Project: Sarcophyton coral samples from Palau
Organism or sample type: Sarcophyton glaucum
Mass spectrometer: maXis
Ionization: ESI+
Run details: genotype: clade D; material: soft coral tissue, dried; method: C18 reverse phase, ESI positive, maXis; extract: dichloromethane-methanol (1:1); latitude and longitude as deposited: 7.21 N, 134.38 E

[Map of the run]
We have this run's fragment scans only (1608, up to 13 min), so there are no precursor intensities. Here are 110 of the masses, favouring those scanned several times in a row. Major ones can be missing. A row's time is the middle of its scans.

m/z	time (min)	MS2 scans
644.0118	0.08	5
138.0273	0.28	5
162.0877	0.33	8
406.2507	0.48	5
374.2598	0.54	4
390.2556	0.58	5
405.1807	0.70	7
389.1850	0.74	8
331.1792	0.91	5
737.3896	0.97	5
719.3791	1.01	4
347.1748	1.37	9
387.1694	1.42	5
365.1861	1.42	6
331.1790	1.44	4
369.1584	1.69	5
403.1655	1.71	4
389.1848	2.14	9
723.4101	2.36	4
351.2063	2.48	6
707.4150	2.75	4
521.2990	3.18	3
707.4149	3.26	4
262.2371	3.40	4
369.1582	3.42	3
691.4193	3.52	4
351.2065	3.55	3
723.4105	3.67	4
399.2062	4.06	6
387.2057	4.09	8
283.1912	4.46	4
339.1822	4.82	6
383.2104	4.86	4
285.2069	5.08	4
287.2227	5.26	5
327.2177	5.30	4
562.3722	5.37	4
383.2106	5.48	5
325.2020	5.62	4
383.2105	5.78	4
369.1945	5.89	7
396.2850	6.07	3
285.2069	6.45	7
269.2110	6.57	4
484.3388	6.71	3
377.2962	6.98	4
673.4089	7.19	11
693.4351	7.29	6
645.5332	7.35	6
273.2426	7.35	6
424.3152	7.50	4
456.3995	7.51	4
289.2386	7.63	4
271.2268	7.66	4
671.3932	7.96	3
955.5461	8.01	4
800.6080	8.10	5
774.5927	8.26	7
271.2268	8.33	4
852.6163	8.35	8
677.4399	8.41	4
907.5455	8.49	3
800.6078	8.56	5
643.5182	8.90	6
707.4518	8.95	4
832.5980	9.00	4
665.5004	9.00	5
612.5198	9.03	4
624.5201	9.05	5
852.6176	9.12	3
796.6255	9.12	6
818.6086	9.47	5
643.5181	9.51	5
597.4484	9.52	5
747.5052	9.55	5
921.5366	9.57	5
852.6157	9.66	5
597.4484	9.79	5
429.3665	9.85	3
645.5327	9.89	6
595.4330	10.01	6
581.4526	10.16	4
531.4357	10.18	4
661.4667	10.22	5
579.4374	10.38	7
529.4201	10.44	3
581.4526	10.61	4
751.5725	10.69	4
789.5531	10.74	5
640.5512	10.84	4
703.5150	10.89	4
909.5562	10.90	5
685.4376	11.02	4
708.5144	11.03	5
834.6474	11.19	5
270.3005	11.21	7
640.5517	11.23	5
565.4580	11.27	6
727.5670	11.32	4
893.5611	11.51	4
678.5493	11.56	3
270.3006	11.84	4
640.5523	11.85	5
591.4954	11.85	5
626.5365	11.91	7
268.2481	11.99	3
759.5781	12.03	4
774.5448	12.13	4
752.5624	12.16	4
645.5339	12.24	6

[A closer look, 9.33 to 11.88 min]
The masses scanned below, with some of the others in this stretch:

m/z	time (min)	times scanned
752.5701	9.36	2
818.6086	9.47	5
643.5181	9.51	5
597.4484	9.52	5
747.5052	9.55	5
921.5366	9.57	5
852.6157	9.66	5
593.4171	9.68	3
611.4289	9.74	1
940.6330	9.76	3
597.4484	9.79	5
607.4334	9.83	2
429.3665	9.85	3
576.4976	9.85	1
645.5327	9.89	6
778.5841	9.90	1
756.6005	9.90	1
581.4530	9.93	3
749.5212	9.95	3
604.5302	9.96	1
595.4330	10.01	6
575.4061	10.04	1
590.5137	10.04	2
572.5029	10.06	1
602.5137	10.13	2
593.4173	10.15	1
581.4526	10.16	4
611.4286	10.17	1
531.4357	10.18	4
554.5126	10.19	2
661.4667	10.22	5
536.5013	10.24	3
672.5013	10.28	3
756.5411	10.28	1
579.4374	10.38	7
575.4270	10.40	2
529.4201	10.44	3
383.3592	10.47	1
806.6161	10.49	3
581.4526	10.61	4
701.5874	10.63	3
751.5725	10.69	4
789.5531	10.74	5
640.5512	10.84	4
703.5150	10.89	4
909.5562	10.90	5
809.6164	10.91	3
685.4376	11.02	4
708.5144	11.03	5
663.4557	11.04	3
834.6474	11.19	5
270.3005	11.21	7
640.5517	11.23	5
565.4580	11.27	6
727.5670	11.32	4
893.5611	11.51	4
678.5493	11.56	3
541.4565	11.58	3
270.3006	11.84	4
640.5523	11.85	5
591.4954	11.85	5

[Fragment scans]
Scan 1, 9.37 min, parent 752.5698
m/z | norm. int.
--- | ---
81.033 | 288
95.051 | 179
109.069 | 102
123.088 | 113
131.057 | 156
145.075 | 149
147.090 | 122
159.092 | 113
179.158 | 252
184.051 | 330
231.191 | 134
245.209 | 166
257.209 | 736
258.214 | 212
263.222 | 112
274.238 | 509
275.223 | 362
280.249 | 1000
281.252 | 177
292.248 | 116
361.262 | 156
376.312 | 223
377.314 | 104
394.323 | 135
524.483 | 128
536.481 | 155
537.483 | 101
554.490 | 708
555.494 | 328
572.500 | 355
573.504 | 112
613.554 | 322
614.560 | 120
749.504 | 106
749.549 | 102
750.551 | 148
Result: Ion formula probably C43H78NO9+.

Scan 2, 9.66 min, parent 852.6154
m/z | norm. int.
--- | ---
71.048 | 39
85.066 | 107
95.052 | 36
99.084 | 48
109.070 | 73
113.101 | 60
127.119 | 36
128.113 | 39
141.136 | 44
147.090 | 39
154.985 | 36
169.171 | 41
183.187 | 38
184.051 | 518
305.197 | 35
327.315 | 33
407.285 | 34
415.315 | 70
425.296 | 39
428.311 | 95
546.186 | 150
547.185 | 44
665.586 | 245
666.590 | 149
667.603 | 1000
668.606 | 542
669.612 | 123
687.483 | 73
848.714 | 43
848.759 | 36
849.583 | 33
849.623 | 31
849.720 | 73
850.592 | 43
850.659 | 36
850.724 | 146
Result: Ion formula probably C48H87NO9P+. Confidence 0.52.
Fragment ions:
667.603 = C45H79O3+
184.051 = C12H8O2+•

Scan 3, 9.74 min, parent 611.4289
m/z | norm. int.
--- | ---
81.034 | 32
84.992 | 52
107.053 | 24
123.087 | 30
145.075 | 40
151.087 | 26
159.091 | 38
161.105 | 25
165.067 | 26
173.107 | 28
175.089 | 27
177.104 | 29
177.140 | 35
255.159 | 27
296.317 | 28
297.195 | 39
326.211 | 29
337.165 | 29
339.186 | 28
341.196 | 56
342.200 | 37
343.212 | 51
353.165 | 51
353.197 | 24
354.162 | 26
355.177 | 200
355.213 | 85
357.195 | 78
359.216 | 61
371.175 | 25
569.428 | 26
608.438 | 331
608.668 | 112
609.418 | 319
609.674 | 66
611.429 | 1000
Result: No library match. No formula scored well. Small ions: 173.107 C11H13N2+, 151.087 C8H11N2O+.

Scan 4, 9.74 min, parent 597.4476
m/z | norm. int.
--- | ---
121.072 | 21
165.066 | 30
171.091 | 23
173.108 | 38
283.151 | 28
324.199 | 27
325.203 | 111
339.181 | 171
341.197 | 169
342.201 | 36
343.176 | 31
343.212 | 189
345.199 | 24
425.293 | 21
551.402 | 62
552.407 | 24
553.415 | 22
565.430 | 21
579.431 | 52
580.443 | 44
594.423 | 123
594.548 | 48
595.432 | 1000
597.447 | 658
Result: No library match. Ranked ion formulas (unconfirmed): C33H61N2O7+ 0.16.

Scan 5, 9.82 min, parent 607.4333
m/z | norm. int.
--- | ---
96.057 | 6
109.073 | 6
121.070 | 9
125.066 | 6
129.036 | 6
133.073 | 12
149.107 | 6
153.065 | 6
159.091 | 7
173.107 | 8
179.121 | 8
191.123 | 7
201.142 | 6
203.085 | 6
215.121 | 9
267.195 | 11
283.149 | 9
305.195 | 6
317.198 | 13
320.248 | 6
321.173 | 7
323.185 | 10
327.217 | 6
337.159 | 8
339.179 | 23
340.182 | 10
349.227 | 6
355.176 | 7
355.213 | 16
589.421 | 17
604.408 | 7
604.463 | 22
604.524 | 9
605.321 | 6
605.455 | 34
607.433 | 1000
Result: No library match. No formula scored well. Mass differences fit H2O to 589.421. Small ions: 173.107 C11H13N2+, 149.107 C9H13N2+.

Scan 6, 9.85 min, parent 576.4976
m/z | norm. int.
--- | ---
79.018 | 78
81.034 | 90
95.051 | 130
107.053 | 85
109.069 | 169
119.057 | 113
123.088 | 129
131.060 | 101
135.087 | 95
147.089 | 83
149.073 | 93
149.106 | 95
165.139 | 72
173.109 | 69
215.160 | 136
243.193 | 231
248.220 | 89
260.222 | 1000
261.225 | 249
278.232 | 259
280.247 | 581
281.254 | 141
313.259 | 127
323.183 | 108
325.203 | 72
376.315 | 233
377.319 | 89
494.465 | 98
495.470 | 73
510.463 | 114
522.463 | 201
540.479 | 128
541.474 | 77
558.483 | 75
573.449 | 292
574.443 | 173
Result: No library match. No formula scored well. Small ions: 165.139 C10H17N2+, 79.018 C5H3O+.

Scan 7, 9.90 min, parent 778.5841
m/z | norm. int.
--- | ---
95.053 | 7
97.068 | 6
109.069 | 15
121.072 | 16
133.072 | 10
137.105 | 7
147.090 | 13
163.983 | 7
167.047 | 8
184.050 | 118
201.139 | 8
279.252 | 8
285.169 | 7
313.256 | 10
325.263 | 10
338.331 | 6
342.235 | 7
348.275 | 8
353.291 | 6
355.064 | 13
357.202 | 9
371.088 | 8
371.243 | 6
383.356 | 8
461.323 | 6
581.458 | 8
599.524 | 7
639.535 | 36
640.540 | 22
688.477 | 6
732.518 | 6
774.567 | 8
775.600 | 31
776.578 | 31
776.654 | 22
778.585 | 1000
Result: Ion formula probably C43H81NNaO9+. Another ion of the same compound would help confirm this. Confidence 0.71.
Fragment ions:
778.585 = C43H81NNaO9+ (precursor)
640.540 = C40H73NaO4+•
639.535 = C42H71O4+
599.524 = C36H71O6+
461.323 = C26H46NaO5+
371.243 = C20H35O6+
348.275 = C18H38NO5+
285.169 = C15H25O5+
163.983 = C3H2NO7+

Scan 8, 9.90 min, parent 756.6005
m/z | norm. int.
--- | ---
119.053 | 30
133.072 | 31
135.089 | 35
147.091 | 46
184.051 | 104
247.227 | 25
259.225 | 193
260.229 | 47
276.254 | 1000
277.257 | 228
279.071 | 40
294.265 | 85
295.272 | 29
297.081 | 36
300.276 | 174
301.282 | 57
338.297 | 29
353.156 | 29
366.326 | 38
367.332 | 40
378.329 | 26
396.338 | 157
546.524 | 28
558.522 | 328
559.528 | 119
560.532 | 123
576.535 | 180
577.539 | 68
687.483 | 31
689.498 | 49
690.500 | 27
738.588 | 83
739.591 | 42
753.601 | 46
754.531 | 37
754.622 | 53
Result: Ion formula probably C43H82NO9+. This scan alone may not settle the call. Confidence 0.73.
Fragment ions:
738.588 = C43H80NO8+ loss of H2O
576.535 = C37H70NO3+
560.532 = C41H68+•
396.338 = C28H44O+•
276.254 = C15H34NO3+
184.051 = C12H8O2+•

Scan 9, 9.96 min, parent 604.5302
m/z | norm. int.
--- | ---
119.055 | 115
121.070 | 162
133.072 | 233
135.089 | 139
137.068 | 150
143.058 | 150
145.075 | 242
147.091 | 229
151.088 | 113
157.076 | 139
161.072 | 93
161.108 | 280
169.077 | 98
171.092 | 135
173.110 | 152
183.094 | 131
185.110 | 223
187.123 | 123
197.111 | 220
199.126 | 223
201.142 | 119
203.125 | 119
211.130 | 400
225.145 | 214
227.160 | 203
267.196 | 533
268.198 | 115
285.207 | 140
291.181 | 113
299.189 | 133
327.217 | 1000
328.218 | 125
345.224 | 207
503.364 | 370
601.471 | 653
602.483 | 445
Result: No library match. No formula scored well. Small ions: 161.108 C10H13N2+, 157.076 C10H9N2+.

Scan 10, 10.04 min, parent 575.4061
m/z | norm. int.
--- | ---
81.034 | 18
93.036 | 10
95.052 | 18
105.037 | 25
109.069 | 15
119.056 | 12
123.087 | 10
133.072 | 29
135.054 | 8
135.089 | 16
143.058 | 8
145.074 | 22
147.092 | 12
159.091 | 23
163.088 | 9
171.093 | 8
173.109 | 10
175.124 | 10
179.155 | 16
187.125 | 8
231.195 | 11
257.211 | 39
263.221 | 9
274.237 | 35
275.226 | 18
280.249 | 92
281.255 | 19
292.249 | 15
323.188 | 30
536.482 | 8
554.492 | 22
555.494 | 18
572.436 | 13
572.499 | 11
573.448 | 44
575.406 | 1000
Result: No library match. No formula scored well. Small ions: 81.034 C5H5O+.

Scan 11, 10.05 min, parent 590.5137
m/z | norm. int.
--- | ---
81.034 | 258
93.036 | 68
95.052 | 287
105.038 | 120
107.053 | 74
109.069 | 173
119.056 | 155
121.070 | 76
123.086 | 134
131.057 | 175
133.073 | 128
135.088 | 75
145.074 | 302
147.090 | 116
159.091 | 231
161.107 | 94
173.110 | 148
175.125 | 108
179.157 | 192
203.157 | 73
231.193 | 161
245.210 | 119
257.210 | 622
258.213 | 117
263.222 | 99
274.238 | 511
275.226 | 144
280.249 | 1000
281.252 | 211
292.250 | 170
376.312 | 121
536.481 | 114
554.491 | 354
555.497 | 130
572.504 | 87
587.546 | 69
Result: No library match. No formula scored well. Mass differences fit 2 H2O to 554.491, 3 H2O to 536.481. Small ions: 161.107 C10H13N2+, 81.034 C5H5O+.

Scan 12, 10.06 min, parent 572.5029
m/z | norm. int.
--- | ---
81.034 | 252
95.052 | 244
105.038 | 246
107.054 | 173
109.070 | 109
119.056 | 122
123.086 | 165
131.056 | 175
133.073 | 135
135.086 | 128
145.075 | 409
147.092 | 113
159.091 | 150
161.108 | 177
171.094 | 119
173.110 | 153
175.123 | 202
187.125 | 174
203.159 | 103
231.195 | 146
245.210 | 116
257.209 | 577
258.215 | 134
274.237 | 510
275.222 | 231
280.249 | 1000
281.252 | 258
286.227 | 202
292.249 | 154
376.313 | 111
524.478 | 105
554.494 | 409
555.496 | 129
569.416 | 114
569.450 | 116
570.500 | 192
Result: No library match. No formula scored well. Small ions: 161.108 C10H13N2+.

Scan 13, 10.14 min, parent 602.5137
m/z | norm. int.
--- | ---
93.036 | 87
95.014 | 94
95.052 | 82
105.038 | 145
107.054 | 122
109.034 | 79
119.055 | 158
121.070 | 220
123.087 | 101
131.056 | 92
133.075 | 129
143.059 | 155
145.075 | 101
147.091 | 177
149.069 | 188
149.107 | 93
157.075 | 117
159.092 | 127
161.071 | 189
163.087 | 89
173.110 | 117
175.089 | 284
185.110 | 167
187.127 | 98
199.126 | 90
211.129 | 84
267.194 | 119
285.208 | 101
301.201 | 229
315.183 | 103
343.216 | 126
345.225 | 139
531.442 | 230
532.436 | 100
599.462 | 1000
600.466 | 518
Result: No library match. No formula scored well. Small ions: 149.107 C9H13N2+.

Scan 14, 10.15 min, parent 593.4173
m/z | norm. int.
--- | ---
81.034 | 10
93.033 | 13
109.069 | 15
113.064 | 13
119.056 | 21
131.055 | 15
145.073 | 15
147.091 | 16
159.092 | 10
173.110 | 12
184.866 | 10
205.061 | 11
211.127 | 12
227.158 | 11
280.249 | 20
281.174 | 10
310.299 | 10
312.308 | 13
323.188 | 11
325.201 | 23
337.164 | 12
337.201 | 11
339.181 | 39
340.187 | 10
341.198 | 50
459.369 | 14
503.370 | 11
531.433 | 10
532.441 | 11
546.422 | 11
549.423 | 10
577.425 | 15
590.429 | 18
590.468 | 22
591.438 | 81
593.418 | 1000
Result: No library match. No formula scored well. Small ions: 93.033 C6H5O+, 81.034 C5H5O+.

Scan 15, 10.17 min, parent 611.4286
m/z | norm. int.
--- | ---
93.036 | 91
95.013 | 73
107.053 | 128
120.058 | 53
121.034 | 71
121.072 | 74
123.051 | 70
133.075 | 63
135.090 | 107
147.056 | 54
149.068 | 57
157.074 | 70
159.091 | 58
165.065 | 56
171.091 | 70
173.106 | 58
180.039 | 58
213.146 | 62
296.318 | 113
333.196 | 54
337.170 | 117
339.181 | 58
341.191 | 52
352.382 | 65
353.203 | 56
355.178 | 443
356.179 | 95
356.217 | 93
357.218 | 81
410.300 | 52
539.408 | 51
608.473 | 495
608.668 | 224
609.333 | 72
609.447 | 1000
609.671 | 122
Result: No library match. No formula scored well. Small ions: 171.091 C11H11N2+, 95.013 C5H3O2+.

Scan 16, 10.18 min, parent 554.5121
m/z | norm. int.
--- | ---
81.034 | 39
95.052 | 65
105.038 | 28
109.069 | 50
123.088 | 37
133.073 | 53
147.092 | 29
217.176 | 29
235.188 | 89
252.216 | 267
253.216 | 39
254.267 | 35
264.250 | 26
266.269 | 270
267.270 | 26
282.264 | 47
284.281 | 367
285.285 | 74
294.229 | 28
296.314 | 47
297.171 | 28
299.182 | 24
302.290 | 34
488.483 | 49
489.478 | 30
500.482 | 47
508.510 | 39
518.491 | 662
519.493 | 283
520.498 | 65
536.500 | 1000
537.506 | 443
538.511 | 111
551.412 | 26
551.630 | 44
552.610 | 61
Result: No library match. No formula scored well. Mass differences fit H2O to 536.500, 2 H2O to 518.491.

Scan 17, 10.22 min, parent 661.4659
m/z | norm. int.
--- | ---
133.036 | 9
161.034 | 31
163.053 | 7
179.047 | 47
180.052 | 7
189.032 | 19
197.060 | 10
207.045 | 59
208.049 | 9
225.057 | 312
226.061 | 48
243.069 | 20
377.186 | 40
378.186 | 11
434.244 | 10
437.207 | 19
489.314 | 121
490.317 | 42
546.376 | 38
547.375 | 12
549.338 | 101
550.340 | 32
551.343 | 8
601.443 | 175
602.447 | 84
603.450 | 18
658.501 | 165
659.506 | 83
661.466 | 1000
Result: Ion formula probably C37H66NaO8+.

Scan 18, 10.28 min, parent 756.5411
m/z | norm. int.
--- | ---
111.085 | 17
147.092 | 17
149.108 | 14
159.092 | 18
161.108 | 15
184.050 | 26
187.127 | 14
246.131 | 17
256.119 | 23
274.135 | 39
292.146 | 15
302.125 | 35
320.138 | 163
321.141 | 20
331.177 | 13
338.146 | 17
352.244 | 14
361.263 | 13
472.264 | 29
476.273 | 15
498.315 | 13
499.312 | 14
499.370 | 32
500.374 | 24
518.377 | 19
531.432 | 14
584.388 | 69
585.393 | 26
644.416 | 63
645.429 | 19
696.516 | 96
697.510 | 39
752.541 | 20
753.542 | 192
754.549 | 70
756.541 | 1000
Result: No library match. No formula scored well. Small ions: 149.108 C9H13N2+.

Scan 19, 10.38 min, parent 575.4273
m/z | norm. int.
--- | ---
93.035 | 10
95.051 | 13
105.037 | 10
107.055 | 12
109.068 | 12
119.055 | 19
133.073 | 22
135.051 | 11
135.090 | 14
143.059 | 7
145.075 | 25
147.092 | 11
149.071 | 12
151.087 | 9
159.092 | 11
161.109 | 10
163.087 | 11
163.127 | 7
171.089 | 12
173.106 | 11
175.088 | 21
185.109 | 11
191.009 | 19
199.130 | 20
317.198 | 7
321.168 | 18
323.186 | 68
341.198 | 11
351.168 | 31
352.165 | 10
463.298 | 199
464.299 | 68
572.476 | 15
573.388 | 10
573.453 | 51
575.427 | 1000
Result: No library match. No formula scored well.

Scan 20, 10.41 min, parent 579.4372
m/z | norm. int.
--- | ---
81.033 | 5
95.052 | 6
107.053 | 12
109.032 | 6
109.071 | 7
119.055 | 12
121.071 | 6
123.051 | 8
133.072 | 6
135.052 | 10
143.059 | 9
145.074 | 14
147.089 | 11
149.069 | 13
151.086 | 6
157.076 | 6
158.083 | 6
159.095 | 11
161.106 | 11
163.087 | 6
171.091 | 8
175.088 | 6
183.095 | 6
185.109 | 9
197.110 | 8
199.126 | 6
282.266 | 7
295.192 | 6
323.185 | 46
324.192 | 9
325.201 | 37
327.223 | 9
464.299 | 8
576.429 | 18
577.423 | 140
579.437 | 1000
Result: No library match. Ranked ion formulas (unconfirmed): C33H59N2O6+ 0.13. Small ions: 171.091 C11H11N2+.

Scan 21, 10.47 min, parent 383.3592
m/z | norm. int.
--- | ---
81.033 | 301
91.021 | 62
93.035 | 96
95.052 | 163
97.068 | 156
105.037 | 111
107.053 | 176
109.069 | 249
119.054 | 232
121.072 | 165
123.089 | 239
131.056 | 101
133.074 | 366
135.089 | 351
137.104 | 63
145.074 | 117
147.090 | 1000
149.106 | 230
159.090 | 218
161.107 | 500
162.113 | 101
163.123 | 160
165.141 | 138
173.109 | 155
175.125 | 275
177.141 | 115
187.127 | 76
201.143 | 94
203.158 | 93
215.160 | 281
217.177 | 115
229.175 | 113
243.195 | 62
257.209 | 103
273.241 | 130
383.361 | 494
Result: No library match. No formula scored well. Small ions: 163.123 C10H15N2+, 81.033 C5H5O+.

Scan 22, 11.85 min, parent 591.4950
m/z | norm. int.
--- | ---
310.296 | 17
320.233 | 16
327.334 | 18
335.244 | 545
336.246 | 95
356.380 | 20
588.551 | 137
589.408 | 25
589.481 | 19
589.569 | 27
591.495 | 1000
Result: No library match. Ranked ion formulas (unconfirmed): C32H67N2O7+ 0.11.

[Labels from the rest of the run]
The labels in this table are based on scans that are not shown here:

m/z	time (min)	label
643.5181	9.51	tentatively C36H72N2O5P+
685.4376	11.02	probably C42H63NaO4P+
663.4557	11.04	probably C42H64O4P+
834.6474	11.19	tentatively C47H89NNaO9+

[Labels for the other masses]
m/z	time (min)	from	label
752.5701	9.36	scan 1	tentatively C43H78NO9+
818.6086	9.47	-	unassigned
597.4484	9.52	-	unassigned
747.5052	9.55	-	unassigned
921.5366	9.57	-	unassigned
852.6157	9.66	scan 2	tentatively C48H87NO9P+
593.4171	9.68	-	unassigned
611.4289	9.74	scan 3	unassigned
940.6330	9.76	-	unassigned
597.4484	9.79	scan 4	unassigned
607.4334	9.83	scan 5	unassigned
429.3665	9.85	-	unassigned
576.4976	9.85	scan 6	unassigned
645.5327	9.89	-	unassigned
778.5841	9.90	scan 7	tentatively C43H81NNaO9+
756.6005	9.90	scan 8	tentatively C43H82NO9+
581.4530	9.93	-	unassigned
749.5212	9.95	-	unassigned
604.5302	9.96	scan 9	unassigned
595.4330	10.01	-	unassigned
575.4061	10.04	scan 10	unassigned
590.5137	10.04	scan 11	unassigned
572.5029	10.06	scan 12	unassigned
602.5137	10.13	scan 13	unassigned
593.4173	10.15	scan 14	unassigned
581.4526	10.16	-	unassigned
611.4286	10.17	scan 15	unassigned
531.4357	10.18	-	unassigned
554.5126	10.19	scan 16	unassigned
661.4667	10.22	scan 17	tentatively C37H66NaO8+
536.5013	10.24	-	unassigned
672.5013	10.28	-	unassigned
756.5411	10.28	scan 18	unassigned
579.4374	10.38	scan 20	unassigned
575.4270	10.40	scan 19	unassigned
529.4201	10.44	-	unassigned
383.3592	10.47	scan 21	unassigned
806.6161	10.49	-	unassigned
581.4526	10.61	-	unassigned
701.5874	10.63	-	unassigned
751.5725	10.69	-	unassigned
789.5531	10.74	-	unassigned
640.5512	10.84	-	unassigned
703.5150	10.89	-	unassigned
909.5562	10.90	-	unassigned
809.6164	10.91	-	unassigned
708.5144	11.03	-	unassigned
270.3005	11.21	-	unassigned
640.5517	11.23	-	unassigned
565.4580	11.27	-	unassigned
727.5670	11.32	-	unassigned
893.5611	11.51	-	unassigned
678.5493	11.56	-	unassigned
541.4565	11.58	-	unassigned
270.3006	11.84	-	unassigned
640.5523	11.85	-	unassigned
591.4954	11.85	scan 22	unassigned